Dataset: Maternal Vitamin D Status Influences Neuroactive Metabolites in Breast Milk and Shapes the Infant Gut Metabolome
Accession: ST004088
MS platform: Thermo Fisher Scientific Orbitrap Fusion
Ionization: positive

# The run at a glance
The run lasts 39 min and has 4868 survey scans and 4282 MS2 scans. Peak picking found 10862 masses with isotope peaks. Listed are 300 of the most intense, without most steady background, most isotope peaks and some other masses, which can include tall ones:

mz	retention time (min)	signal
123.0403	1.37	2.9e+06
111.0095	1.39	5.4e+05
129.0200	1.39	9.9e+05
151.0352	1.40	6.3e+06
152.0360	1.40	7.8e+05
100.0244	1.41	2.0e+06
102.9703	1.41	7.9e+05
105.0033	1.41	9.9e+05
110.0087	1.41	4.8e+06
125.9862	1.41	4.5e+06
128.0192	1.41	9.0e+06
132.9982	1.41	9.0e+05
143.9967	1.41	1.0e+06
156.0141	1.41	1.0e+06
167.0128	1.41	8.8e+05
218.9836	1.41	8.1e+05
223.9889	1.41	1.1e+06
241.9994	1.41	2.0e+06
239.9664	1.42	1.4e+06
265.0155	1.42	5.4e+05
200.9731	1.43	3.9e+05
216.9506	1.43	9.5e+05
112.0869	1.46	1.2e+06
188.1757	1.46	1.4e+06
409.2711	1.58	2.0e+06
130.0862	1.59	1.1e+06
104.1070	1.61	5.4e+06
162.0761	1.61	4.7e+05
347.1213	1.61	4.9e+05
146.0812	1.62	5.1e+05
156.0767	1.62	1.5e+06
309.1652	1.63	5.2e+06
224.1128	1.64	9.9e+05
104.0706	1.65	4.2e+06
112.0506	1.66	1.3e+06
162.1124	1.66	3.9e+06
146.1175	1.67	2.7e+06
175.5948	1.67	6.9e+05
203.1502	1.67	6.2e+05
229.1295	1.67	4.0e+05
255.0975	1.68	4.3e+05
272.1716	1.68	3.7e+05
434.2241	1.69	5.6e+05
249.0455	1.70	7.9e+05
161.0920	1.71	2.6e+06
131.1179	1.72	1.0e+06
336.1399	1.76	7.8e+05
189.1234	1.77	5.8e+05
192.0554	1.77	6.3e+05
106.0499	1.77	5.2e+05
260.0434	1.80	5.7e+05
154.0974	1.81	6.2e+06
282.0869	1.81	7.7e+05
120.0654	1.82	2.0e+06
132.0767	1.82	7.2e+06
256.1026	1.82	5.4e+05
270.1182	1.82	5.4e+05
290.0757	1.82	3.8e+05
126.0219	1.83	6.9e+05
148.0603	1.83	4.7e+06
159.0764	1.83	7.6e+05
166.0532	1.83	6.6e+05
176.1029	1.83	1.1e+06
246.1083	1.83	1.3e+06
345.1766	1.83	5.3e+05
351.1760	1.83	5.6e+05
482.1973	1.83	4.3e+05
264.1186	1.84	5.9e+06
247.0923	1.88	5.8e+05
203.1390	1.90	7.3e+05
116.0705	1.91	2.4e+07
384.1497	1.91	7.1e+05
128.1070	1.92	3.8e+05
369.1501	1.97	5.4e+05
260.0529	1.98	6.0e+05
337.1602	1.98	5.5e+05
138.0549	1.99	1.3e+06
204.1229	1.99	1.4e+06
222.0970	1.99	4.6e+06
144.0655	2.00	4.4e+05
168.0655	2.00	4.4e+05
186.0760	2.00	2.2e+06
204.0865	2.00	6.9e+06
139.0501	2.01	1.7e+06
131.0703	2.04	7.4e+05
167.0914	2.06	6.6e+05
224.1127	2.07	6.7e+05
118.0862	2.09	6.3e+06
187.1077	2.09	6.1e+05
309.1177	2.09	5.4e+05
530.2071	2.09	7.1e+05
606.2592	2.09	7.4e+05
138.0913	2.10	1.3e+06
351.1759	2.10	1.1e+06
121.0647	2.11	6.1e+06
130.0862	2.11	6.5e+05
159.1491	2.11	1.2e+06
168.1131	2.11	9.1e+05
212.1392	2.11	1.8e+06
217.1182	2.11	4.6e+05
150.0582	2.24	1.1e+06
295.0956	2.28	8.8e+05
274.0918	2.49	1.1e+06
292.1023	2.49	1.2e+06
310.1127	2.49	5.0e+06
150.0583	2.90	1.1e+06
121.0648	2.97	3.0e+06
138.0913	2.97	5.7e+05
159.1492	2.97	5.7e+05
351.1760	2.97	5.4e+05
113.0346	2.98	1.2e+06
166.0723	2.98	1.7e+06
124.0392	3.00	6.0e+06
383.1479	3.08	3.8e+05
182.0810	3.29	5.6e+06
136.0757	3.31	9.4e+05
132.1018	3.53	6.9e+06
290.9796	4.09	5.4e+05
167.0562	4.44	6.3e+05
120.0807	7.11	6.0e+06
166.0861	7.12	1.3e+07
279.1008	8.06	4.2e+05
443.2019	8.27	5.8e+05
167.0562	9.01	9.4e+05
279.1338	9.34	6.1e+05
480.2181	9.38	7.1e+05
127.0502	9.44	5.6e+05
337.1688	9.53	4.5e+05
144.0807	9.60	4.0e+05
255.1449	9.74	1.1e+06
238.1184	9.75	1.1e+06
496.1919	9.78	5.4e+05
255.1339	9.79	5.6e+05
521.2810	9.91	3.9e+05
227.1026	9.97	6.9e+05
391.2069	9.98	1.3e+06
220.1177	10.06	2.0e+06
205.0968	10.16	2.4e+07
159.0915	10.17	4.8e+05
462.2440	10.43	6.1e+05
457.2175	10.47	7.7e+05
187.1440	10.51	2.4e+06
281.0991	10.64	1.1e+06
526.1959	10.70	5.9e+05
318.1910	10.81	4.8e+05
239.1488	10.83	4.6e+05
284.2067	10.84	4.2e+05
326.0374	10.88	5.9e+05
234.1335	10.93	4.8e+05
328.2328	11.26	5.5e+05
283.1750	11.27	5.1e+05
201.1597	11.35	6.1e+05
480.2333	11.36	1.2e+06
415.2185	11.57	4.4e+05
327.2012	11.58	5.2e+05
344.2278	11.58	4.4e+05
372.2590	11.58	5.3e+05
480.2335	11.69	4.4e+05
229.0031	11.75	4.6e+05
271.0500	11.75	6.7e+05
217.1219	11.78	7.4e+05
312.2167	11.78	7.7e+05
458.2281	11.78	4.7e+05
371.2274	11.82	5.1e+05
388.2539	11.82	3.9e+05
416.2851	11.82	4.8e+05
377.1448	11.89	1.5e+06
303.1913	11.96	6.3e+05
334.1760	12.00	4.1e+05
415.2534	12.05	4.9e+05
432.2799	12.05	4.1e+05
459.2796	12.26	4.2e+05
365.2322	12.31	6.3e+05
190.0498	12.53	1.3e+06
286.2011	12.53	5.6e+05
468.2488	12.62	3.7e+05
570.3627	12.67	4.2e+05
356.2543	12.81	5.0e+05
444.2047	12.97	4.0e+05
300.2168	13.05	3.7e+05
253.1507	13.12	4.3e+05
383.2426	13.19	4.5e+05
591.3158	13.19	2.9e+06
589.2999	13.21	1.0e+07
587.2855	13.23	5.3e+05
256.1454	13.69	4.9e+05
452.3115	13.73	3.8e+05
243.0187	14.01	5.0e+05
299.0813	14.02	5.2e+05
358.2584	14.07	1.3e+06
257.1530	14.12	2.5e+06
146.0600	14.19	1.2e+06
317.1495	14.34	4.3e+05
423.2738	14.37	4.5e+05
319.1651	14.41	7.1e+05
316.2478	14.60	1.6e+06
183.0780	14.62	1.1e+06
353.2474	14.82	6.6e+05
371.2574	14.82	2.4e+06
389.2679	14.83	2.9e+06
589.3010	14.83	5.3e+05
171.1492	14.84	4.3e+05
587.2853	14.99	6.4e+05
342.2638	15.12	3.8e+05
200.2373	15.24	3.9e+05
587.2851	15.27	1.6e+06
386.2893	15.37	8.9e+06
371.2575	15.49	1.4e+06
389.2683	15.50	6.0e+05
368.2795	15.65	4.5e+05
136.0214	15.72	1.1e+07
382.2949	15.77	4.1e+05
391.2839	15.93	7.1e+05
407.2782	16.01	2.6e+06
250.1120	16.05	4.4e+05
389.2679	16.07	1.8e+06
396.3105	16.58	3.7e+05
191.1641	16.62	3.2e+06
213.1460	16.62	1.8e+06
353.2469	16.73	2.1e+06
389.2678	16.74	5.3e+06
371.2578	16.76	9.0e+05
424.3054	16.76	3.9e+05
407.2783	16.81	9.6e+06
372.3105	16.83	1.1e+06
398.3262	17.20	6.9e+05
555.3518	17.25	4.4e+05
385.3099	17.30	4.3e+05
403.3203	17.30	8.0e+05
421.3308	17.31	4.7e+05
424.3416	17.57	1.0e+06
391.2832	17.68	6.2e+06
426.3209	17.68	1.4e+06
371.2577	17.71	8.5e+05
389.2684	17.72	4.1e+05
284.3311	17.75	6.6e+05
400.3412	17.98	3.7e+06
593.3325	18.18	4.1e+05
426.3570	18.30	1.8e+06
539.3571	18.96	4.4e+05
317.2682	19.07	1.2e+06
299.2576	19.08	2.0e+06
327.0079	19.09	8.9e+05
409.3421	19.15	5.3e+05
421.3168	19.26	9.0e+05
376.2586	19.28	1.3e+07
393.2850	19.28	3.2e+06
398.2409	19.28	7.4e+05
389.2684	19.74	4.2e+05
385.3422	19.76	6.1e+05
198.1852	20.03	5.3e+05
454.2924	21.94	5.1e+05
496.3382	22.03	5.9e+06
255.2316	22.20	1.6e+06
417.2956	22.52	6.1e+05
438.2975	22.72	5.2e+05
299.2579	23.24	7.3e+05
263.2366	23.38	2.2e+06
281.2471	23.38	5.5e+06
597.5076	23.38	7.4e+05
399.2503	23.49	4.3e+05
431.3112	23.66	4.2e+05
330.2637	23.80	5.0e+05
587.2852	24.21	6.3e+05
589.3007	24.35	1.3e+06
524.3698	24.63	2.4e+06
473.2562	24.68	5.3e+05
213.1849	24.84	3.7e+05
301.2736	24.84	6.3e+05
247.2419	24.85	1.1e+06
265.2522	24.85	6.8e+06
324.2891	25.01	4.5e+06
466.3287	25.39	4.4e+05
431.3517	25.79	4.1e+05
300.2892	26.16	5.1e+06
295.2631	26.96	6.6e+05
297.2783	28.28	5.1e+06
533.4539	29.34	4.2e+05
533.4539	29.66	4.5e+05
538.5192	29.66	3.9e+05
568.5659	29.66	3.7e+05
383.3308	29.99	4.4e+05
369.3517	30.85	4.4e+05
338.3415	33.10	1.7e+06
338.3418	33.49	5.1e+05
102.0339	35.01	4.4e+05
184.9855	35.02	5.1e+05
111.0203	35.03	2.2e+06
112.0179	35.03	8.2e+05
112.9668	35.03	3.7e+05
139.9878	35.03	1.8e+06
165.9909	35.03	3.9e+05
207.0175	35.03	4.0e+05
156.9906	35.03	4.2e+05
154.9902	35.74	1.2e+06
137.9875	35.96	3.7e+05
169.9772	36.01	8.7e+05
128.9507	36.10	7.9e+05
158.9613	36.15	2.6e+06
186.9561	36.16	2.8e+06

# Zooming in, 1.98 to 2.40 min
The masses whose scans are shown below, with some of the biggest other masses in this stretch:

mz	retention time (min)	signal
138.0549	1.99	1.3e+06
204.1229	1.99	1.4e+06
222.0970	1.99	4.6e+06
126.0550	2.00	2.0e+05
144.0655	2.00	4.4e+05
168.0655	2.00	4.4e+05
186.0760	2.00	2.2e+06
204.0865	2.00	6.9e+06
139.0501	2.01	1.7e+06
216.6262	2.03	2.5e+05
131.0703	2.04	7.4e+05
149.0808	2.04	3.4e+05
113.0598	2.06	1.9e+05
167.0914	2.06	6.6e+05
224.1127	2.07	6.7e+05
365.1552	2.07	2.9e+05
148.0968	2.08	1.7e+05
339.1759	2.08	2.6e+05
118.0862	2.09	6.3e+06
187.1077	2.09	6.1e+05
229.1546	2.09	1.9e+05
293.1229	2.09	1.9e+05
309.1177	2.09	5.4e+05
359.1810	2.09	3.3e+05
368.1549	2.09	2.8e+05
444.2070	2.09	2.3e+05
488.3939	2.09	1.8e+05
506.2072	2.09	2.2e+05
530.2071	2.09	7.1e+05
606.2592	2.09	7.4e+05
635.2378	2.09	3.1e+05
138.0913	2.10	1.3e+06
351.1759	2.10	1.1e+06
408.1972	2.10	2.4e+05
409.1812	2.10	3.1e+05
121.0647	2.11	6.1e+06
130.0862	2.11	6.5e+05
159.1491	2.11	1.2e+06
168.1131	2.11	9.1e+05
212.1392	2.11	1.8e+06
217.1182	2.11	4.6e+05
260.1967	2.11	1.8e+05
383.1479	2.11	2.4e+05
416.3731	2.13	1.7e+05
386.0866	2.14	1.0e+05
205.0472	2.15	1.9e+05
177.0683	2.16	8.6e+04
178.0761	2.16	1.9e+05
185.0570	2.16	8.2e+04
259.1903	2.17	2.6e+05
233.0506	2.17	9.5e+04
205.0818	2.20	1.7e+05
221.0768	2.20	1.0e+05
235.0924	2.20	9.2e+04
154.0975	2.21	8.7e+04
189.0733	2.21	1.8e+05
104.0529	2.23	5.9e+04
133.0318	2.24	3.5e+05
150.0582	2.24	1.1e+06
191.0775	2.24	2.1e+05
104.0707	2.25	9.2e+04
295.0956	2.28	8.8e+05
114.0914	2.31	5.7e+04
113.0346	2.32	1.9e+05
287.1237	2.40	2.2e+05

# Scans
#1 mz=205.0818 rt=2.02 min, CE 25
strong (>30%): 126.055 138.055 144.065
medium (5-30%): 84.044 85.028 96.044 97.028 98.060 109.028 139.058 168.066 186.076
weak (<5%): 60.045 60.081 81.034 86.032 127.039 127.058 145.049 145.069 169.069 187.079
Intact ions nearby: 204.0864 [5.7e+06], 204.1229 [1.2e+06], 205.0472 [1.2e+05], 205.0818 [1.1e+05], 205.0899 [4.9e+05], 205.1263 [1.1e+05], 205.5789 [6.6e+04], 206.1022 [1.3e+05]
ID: Small ions: 144.065 C6H10NO3+, 138.055 C7H8NO2+, 126.055 C6H8NO2+, 109.028 C6H5O2+, 98.060 C5H8NO+, 97.028 C5H5O2+, 96.044 C5H6NO+, 85.028 C4H5O2+, 84.044 C4H6NO+. Commonly read as 85.028 (the acylcarnitine marker), 84.044 (glutamate or glutamine fragment), though other structures fit. The spectrum may be mixed.

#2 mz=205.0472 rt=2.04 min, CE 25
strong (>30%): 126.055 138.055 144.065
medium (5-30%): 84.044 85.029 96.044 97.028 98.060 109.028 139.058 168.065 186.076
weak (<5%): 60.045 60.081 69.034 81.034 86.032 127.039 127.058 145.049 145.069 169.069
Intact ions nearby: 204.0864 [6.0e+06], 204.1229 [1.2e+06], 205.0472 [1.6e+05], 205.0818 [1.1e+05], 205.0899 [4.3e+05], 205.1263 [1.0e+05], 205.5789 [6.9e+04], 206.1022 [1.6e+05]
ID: Tentative composition C6H14KO5+. Another ion of the same compound would help confirm this. Much of the strong signal is not assigned to this ion. The spectrum may be mixed.

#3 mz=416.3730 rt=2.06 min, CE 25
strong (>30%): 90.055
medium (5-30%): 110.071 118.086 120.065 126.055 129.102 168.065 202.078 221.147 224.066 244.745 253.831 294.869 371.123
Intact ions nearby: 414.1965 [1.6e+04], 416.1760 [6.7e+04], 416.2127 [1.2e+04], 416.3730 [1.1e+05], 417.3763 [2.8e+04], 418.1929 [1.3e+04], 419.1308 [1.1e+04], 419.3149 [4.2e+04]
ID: Ion formula C24H50NO4+; adduct and structure open. Estimated probability 0.92. Class: Glycerolipids.
Peak assignments: 90.055 C3H8NO2+; 118.086 C5H12NO2+; 120.065 C4H10NO3+; 126.055 C6H8NO2+

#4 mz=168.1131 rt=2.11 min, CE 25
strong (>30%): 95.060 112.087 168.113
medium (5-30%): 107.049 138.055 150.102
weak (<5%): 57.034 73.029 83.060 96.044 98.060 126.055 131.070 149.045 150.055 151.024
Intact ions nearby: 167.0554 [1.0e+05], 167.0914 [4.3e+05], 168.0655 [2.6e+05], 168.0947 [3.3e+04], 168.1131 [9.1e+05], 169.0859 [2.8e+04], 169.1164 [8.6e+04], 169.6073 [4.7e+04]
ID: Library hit: CCC(=O)NCCc1c[nH]cn1; C8H13N3O; [M+H]+.
Peak assignments: 57.034 C3H5O+; 83.060 C4H7N2+ from *Cc1c[nH]cn1; 95.060 C5H7N2+ from *CCc1c[nH]cn1; 96.044 C5H6NO+ (loss of C3H8N2); 98.060 C5H8NO+ (loss of C3H6N2); 112.087 C5H10N3+ from *NCCc1c[nH]cn1; 150.102 C8H12N3+ (loss of H2O); 168.113 precursor

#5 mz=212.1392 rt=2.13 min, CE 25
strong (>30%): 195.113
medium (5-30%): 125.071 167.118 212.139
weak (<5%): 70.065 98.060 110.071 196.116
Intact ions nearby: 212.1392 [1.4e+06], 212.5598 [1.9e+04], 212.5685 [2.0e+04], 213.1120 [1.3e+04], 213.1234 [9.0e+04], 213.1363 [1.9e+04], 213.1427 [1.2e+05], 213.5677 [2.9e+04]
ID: Ion formula C10H18N3O2+; adduct and structure open. Estimated probability 0.99. Class: Carboxylic acids and derivatives.
Peak assignments: 70.065 C4H8N+; 98.060 C5H8NO+; 125.071 C6H9N2O+ (loss of C4H9NO); 167.118 C9H15N2O+ (loss of CH3NO); 195.113 C10H15N2O2+ (loss of NH3); 212.139 precursor
Structure candidates, most likely first: O=C1C2CCCN2C(=O)C2CCCN12 as [M+NH4]+ (0.17); NCCCC1NC(=O)C2CCCN2C1=O as [M+H]+ (0.04); not listed (0.79)

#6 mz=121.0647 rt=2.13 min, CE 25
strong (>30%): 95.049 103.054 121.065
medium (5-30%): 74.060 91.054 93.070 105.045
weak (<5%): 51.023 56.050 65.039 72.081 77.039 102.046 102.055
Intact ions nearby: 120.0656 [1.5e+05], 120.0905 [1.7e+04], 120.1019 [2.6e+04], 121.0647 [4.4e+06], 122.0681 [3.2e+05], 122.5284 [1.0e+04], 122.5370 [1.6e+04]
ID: Ion formula C8H9O+; adduct and structure open. Estimated probability 1.00.
Peak assignments: 77.039 C6H5+ (loss of C2H4O); 91.054 C7H7+ (loss of CH2O); 93.070 C7H9+ (loss of CO); 95.049 C6H7O+ (loss of C2H2); 103.054 C8H7+ (loss of H2O); 121.065 precursor

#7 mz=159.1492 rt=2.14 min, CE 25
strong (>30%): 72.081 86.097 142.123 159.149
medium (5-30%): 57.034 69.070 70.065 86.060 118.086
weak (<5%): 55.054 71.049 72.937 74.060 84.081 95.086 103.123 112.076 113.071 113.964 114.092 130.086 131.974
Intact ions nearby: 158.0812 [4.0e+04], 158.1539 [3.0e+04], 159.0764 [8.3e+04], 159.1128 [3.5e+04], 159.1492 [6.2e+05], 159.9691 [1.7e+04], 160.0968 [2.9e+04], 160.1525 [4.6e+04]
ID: [M+H]+ of C8H18N2O. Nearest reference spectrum C3:0 Cadaverine, N(CCCCCN)C(=O)CC; the fit is partial, so an isomer is as likely. The isomer putrescine-C4:0 (CCCC(=O)NCCCCN) fits about as well.
Peak assignments: 57.034 C3H5O+; 69.070 C5H9+ (loss of C3H10N2O); 70.065 C4H8N+ (loss of C4H11NO); 71.049 C4H7O+ (loss of C4H12N2); 72.081 C4H10N+ (loss of C4H9NO); 74.060 C3H8NO+ (loss of C5H11N); 84.081 C5H10N+ (loss of C3H9NO); 86.060 C4H8NO+ (loss of C4H11N); 86.097 C5H12N+ (loss of C3H7NO); 103.123 C5H15N2+ (loss of C3H4O); 114.092 C6H12NO+ (loss of C2H7N); 142.123 C8H16NO+ (loss of NH3); 159.149 precursor

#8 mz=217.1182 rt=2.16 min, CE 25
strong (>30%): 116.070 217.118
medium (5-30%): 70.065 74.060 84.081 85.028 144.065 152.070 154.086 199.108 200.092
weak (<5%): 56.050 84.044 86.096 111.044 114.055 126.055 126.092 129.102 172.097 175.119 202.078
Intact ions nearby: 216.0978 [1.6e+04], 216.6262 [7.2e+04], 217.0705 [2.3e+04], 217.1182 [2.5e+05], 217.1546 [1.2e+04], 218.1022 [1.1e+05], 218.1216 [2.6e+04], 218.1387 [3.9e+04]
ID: [M+H]+ of C9H16N2O4. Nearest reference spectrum H-thr-pro-oh, CC(O)C(N)C(=O)N1CCCC1C(=O)O; the fit is partial, so an isomer is as likely.
Peak assignments: 56.050 C3H6N+; 70.065 C4H8N+; 74.060 C3H8NO+; 84.044 C4H6NO+; 84.081 C5H10N+; 86.096 C5H12N+; 114.055 C5H8NO2+; 116.070 C5H10NO2+; 126.055 C6H8NO2+ (loss of C3H9NO2); 126.092 C7H12NO+ (loss of C2H5NO3); 129.102 C6H13N2O+ (loss of C3H4O3); 154.086 C8H12NO2+ (loss of CH5NO2); 172.097 C8H14NO3+ (loss of CH3NO); 199.108 C9H15N2O3+ (loss of H2O); 217.118 precursor

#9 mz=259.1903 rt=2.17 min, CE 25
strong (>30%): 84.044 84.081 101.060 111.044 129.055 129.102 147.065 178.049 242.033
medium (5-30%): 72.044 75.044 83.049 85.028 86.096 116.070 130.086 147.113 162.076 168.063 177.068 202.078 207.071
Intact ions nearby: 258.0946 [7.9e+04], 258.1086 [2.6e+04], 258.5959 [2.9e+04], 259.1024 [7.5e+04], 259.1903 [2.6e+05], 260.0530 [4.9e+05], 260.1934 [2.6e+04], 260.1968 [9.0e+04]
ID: Small ions: 129.055 C6H9O3+, 101.060 C5H9O2+, 86.096 C5H12N+, 85.028 C4H5O2+, 84.081 C5H10N+, 83.049 C5H7O+, 75.044 C3H7O2+. Commonly read as 86.096 (leucine or isoleucine immonium), 84.081 (lysine or pipecolate immonium), though other structures fit.

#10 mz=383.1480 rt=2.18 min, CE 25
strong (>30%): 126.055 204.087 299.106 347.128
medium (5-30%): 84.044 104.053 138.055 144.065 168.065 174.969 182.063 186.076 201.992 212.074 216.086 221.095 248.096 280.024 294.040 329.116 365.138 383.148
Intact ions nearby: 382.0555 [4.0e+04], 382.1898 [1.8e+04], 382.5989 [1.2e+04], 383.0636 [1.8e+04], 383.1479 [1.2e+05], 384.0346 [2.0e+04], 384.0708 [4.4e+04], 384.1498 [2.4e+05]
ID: Neutral losses: H2O to 365.138, 2 H2O to 347.128, 3 H2O to 329.116, C6H10O5 to 221.095. Small ions: 168.065 C8H10NO3+, 144.065 C6H10NO3+, 138.055 C7H8NO2+, 126.055 C6H8NO2+, 84.044 C4H6NO+.

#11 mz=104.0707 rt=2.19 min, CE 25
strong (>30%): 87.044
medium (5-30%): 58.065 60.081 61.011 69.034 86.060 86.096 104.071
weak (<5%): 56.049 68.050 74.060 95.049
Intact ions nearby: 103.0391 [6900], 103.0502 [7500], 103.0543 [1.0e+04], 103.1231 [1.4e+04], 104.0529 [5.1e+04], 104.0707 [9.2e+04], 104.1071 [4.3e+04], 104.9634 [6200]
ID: Likely formula C4H9NO2 ([M+H]+, ion C4H10NO2+). Estimated probability 0.94.
Peak assignments: 56.049 C3H6N+ (loss of CH4O2); 58.065 C3H8N+ (loss of CH2O2); 60.081 C3H10N+ (loss of CO2); 69.034 C4H5O+ (loss of H2O + NH3); 86.060 C4H8NO+ (loss of H2O); 87.044 C4H7O2+ (loss of NH3); 104.071 precursor
Structure candidates for C4H9NO2 [M+H]+, most likely first: gamma-Aminobutyric acid, NCCCC(=O)O (0.37); not listed (0.63)

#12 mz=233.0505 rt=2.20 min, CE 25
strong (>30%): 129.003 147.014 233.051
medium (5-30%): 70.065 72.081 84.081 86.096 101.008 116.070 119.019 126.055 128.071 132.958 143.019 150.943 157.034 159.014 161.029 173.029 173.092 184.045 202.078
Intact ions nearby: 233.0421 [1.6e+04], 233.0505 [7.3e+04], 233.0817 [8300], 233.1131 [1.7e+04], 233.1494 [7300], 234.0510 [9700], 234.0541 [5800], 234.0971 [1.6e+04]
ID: Neutral losses: C2H4O2 to 173.029, C5H8O4 to 101.008.

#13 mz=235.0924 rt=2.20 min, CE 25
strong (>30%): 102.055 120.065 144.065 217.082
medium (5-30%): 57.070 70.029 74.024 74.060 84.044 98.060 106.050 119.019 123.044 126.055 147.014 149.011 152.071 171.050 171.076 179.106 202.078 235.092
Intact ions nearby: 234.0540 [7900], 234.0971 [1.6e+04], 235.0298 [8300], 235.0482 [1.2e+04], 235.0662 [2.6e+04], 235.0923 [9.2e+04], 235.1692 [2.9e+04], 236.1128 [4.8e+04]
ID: Likely formula C8H14N2O6 ([M+H]+, ion C8H15N2O6+). Estimated probability 0.92.
Peak assignments: 57.070 C4H9+; 70.029 C3H4NO+; 74.024 C2H4NO2+; 74.060 C3H8NO+; 84.044 C4H6NO+; 98.060 C5H8NO+; 102.055 C4H8NO2+; 106.050 C3H8NO3+; 120.065 C4H10NO3+; 123.044 C7H7O2+; 126.055 C6H8NO2+; 144.065 C6H10NO3+ (loss of C2H5NO3); 171.076 C7H11N2O3+ (loss of CH2O2 + H2O); 217.082 C8H13N2O5+ (loss of H2O); 235.092 precursor
Structure candidates for C8H14N2O6 [M+H]+, most likely first: beta-aspartyl-threonine, CC(O)C(NC(=O)CC(N)C(=O)O)C(=O)O (0.38); aspartylthreonine, CC(O)C(NC(=O)C(N)CC(=O)O)C(=O)O (0.09); not listed (0.53)

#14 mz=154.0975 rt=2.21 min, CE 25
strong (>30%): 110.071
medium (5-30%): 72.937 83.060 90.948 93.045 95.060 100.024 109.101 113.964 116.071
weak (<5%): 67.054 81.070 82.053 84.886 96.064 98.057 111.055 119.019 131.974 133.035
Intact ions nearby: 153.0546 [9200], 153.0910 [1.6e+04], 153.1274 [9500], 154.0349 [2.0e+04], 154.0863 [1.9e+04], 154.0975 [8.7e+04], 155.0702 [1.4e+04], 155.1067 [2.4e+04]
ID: Ion formula C7H12N3O+; adduct and structure open. Estimated probability 0.93.
Peak assignments: 67.054 C5H7+ (loss of C2H5N3O); 81.070 C6H9+ (loss of CH3N3O); 83.060 C4H7N2+ (loss of C3H5NO); 93.045 C5H5N2+ (loss of C2H7NO); 95.060 C5H7N2+ (loss of C2H5NO); 110.071 C5H8N3+ (loss of C2H4O)

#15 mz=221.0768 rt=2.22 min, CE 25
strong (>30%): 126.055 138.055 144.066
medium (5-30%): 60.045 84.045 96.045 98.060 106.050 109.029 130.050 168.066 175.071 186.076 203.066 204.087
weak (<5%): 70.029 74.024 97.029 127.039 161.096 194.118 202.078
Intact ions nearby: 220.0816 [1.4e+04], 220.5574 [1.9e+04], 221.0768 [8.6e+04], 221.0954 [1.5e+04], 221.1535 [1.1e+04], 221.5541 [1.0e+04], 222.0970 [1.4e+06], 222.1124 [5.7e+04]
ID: Tentative composition C7H13N2O6+. The spectrum may be mixed.

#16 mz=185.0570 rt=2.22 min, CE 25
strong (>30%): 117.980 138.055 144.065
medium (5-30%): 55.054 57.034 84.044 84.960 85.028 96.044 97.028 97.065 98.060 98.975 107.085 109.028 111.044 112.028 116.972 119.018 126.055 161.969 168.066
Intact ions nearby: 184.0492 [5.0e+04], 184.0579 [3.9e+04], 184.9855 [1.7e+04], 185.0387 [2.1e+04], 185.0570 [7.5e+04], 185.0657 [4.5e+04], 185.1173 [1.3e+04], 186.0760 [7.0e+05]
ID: Small ions: 138.055 C7H8NO2+, 126.055 C6H8NO2+, 111.044 C6H7O2+, 109.028 C6H5O2+, 98.060 C5H8NO+, 97.065 C6H9O+, 97.028 C5H5O2+, 96.044 C5H6NO+, 85.028 C4H5O2+, 84.044 C4H6NO+, 57.034 C3H5O+, 55.054 C4H7+. The spectrum may be mixed.

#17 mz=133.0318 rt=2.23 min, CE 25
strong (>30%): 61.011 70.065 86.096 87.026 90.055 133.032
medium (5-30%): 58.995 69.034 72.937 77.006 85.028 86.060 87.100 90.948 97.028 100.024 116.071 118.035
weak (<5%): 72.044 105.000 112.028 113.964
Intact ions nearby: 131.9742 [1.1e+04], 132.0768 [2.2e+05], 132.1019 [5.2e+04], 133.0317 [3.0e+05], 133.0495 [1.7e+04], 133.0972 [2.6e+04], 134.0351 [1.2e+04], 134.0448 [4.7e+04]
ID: Neutral losses: CH2O2 to 87.026, CH4S to 85.028. Small ions: 85.028 C4H5O2+, 69.034 C4H5O+.

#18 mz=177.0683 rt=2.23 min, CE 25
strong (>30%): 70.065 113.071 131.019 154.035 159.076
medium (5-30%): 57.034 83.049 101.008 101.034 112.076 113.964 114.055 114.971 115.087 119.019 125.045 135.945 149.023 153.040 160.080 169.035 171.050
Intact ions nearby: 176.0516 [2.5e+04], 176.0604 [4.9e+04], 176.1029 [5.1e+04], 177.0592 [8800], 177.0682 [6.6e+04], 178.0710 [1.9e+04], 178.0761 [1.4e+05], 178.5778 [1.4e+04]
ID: Small ions: 115.087 C5H11N2O+, 114.055 C5H8NO2+, 113.071 C5H9N2O+, 112.076 C6H10NO+, 101.034 C3H5N2O2+, 83.049 C5H7O+, 70.065 C4H8N+, 57.034 C3H5O+. Commonly read as 70.065 (proline immonium), though other structures fit.

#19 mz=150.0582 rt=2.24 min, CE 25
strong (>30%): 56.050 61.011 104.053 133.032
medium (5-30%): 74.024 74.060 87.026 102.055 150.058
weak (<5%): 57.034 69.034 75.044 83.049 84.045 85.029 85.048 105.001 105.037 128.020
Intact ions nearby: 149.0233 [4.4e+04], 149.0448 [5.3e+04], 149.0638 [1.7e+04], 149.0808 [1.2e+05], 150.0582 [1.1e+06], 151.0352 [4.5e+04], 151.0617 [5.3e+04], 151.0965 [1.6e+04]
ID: Level 2: Methionine | C5H11NO2S | [M+H]+ | CSCCC(N)C(=O)O.
Peak assignments: 56.050 C3H6N+ (loss of C2H6O2S); 61.011 C2H5S+ (loss of C3H7NO2); 74.024 C2H4NO2+ (loss of C3H8S); 74.060 C3H8NO+ (loss of C2H4OS); 84.045 C4H6NO+; 85.029 C4H5O2+; 87.026 C4H7S+ (loss of CH5NO2); 102.055 C4H8NO2+ (loss of CH4S); 104.053 C4H10NS+ (loss of CH2O2); 105.037 C4H9OS+ (loss of CH3NO); 133.032 C5H9O2S+ (loss of NH3); 150.058 precursor

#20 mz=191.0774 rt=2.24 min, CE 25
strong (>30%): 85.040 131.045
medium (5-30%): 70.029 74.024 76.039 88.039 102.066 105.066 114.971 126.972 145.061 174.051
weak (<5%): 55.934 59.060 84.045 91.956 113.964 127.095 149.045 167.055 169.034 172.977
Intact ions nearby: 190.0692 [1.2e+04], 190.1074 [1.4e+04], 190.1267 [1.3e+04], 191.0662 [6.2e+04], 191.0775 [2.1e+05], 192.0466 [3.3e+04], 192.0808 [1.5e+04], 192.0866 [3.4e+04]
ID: Likely formula C5H10N4O4 ([M+H]+, ion C5H11N4O4+). Estimated probability 0.89. Class: Carboxylic acids and derivatives.
Peak assignments: 70.029 C3H4NO+; 74.024 C2H4NO2+; 76.039 C2H6NO2+; 85.040 C3H5N2O+; 88.039 C3H6NO2+; 102.066 C3H8N3O+ (loss of C2H3NO3); 105.066 C3H9N2O2+ (loss of C2H2N2O2); 131.045 C4H7N2O3+ (loss of CH4N2O); 174.051 C5H8N3O4+ (loss of NH3)
Structure candidates for C5H10N4O4 [M+H]+, most likely first: 2,3-bis(carbamoylamino)propanoic acid, NC(=O)NCC(NC(N)=O)C(=O)O (in silico) (0.11); NC(=O)NC(=O)NCC(N)C(=O)O (in silico) (0.09); not listed (0.80)

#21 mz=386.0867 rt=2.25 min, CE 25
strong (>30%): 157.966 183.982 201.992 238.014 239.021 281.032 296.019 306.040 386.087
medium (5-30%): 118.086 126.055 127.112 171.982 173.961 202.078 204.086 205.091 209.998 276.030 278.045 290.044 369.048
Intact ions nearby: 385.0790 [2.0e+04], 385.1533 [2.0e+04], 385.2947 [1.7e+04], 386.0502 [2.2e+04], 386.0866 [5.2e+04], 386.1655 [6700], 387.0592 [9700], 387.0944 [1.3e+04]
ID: Small ions: 127.112 C8H15O+, 126.055 C6H8NO2+, 118.086 C5H12NO2+.

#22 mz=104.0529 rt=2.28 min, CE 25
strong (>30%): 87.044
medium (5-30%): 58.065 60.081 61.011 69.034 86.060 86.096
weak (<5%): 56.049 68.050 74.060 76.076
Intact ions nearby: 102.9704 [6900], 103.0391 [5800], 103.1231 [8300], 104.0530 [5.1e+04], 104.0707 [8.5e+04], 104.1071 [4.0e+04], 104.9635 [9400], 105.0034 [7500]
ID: Comes out with scan 19, whose fragments include this mass, so it may be a piece formed before the scan. From this scan alone: Ion formula C4H10NS+; adduct and structure open. Possibly formed in the source. Much of the strong signal is not assigned to this ion. The spectrum may be mixed.

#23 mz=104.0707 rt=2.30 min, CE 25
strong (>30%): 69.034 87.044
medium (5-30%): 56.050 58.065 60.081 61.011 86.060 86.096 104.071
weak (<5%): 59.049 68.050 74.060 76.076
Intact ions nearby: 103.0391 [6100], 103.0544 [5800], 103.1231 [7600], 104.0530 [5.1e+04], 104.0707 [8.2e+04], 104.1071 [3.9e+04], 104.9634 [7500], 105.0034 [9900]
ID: Likely formula C4H9NO2 ([M+H]+, ion C4H10NO2+). Estimated probability 0.94.
Peak assignments: 56.050 C3H6N+ (loss of CH4O2); 58.065 C3H8N+ (loss of CH2O2); 60.081 C3H10N+ (loss of CO2); 69.034 C4H5O+ (loss of H2O + NH3); 86.060 C4H8NO+ (loss of H2O); 87.044 C4H7O2+ (loss of NH3); 104.071 precursor
Structure candidates for C4H9NO2 [M+H]+, most likely first: gamma-Aminobutyric acid, NCCCC(=O)O (0.37); not listed (0.63)

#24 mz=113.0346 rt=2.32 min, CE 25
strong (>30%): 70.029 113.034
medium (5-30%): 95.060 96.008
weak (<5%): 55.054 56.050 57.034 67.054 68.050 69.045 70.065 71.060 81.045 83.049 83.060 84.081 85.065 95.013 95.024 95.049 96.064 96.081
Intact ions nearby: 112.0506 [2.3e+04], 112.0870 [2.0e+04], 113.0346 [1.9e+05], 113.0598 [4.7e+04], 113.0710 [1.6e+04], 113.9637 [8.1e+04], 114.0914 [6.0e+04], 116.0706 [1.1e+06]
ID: Likely Uracil, O=c1cc[nH]c(=O)[nH]1 or a close isomer (C4H4N2O2, [M+H]+). Estimated probability 0.78. Class: Diazines.
Peak assignments: 57.034 C3H5O+ (loss of CN2O); 70.029 C3H4NO+ (loss of HNCO); 95.024 C4H3N2O+ (loss of H2O); 96.008 C4H2NO2+ (loss of NH3); 113.034 precursor
Structure candidates for C4H4N2O2 [M+H]+, most likely first: Uracil, O=c1cc[nH]c(=O)[nH]1 (0.39); not listed (0.61)

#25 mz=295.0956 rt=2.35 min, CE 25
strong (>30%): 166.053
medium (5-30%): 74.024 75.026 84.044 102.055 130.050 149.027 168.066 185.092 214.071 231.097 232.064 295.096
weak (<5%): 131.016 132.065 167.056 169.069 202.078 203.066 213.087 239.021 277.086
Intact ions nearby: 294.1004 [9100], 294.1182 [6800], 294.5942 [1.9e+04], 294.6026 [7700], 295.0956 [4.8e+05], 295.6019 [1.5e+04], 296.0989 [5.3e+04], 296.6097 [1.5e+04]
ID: [M+H]+ of C10H18N2O6S; best candidate, uncertain: gamma-Glutamyl-methionine sulfoxide, C[S+]([O-])CCC(NC(=O)CCC(N)C(=O)O)C(=O)O. Estimated probability 0.54. Class: Carboxylic acids and derivatives.
Peak assignments: 74.024 C2H4NO2+; 75.026 C3H7S+; 84.044 C4H6NO+; 102.055 C4H8NO2+; 130.050 C5H8NO3+; 149.027 C5H9O3S+; 166.053 C5H12NO3S+; 168.066 C8H10NO3+; 185.092 C8H13N2O3+; 214.071 C9H12NO5+; 231.097 C9H15N2O5+ (loss of CH4OS); 232.064 C9H14NO4S+ (loss of CH5NO2); 295.096 precursor
Structure candidates for C10H18N2O6S [M+H]+, most likely first: gamma-Glutamyl-methionine sulfoxide, C[S+]([O-])CCC(NC(=O)CCC(N)C(=O)O)C(=O)O (0.54); C[S+]([O-])CCC(NC(=O)C(N)CCC(=O)O)C(=O)O (0.04); not listed (0.42)

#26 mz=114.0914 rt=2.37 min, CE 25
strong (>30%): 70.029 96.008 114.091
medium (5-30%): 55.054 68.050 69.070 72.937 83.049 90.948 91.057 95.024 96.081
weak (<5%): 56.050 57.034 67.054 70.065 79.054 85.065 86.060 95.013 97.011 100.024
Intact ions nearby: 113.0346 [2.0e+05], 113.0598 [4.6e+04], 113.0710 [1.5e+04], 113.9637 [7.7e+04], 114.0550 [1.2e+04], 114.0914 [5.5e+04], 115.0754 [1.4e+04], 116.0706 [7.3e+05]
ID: Ion formula C6H12NO+; adduct and structure open. Estimated probability 0.90.
Peak assignments: 55.054 C4H7+ (loss of C2H5NO); 56.050 C3H6N+ (loss of C3H6O); 57.034 C3H5O+ (loss of C3H7N); 67.054 C5H7+ (loss of CH5NO); 68.050 C4H6N+ (loss of C2H6O); 69.070 C5H9+ (loss of CH3NO); 70.029 C3H4NO+ (loss of C3H8); 70.065 C4H8N+ (loss of C2H4O); 79.054 C6H7+ (loss of H2O + NH3); 83.049 C5H7O+ (loss of CH5N); 85.065 C5H9O+ (loss of CH3N); 86.060 C4H8NO+ (loss of C2H4); 96.081 C6H10N+ (loss of H2O); 114.091 precursor

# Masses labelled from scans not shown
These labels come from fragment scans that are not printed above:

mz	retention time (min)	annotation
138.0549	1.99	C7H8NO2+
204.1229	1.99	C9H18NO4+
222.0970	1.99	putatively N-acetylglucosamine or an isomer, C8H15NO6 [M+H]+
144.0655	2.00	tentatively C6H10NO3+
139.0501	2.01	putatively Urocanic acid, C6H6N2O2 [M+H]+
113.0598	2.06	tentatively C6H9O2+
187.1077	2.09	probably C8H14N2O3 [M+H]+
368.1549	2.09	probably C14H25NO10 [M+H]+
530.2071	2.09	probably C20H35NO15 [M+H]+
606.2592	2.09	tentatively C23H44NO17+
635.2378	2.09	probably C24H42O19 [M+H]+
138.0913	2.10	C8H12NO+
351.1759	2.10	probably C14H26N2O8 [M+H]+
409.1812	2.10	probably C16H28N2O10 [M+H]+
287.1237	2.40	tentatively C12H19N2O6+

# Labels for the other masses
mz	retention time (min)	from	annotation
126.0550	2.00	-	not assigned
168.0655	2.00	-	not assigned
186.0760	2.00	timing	probably [M+H-2H2O]+ of the molecule that gives 222.0970 (putatively N-acetylglucosamine or an isomer)
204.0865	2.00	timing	probably [M+H-H2O]+ of the molecule that gives 222.0970 (putatively N-acetylglucosamine or an isomer)
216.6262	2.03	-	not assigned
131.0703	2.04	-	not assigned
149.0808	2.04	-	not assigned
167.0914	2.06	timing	probably [M+H]+ of the molecule that gives 205.0472 (tentatively C6H14O5)
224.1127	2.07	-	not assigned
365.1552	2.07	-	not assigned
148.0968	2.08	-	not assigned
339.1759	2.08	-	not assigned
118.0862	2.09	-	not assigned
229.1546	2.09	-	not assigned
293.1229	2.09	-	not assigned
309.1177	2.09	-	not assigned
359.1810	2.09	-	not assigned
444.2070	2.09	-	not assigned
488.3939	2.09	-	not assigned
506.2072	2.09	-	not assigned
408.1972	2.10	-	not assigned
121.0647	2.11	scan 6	C8H9O+
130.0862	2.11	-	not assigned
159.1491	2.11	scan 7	tentatively C3:0 Cadaverine or an isomer, C8H18N2O [M+H]+
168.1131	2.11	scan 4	putatively CCC(=O)NCCc1c[nH]cn1, C8H13N3O [M+H]+
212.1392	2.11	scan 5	C10H18N3O2+
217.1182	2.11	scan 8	tentatively H-thr-pro-oh or an isomer, C9H16N2O4 [M+H]+
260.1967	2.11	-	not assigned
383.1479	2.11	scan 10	not assigned
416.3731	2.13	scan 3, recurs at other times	C24H50NO4+ (perhaps background, or a peak's tail)
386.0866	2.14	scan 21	not assigned
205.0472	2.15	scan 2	tentatively C6H14KO5+ (the spectrum may be mixed), which with 167.0914 and 189.0733 fits [M+K]+ of C6H14O5
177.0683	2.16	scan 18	not assigned
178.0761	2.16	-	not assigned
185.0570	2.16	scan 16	not assigned
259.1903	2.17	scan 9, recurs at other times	not assigned (perhaps background, or a peak's tail)
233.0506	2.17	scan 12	not assigned
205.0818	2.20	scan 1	not assigned
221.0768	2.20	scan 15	tentatively C7H13N2O6+ (the spectrum may be mixed)
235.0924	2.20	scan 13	probably C8H14N2O6 [M+H]+
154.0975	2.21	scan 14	C7H12N3O+
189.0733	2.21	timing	probably [M+Na]+ of the molecule that gives 205.0472 (tentatively C6H14O5)
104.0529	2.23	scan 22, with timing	C4H10NS+, probably an in-source fragment of the molecule that gives 150.0582 (putatively Methionine)
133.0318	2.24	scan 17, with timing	probably [M+H-NH3]+ of the molecule that gives 150.0582 (putatively Methionine)
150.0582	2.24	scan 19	putatively Methionine, C5H11NO2S [M+H]+
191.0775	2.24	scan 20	probably C5H10N4O4 [M+H]+
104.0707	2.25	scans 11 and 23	probably C4H9NO2 [M+H]+
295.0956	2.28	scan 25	tentatively gamma-Glutamyl-methionine sulfoxide, C10H18N2O6S [M+H]+
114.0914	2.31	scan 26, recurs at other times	C6H12NO+ (perhaps background, or a peak's tail)
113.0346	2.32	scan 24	likely Uracil or an isomer, C4H4N2O2 [M+H]+

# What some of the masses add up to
- At 1.99 min, 3 masses probably come from one molecule, putatively N-acetylglucosamine or an isomer (C8H15NO6): 222.0970 [M+H]+, 204.0865 [M+H-H2O]+ and 186.0760 [M+H-2H2O]+.
- At 2.15 min, 3 masses probably come from one molecule, C6H14O5: 205.0472 [M+K]+, 167.0914 [M+H]+ and 189.0733 [M+Na]+.
- At 2.24 min, 3 masses probably come from one molecule, putatively Methionine (C5H11NO2S): 150.0582 [M+H]+, 133.0318 [M+H-NH3]+ and 104.0529 fragment.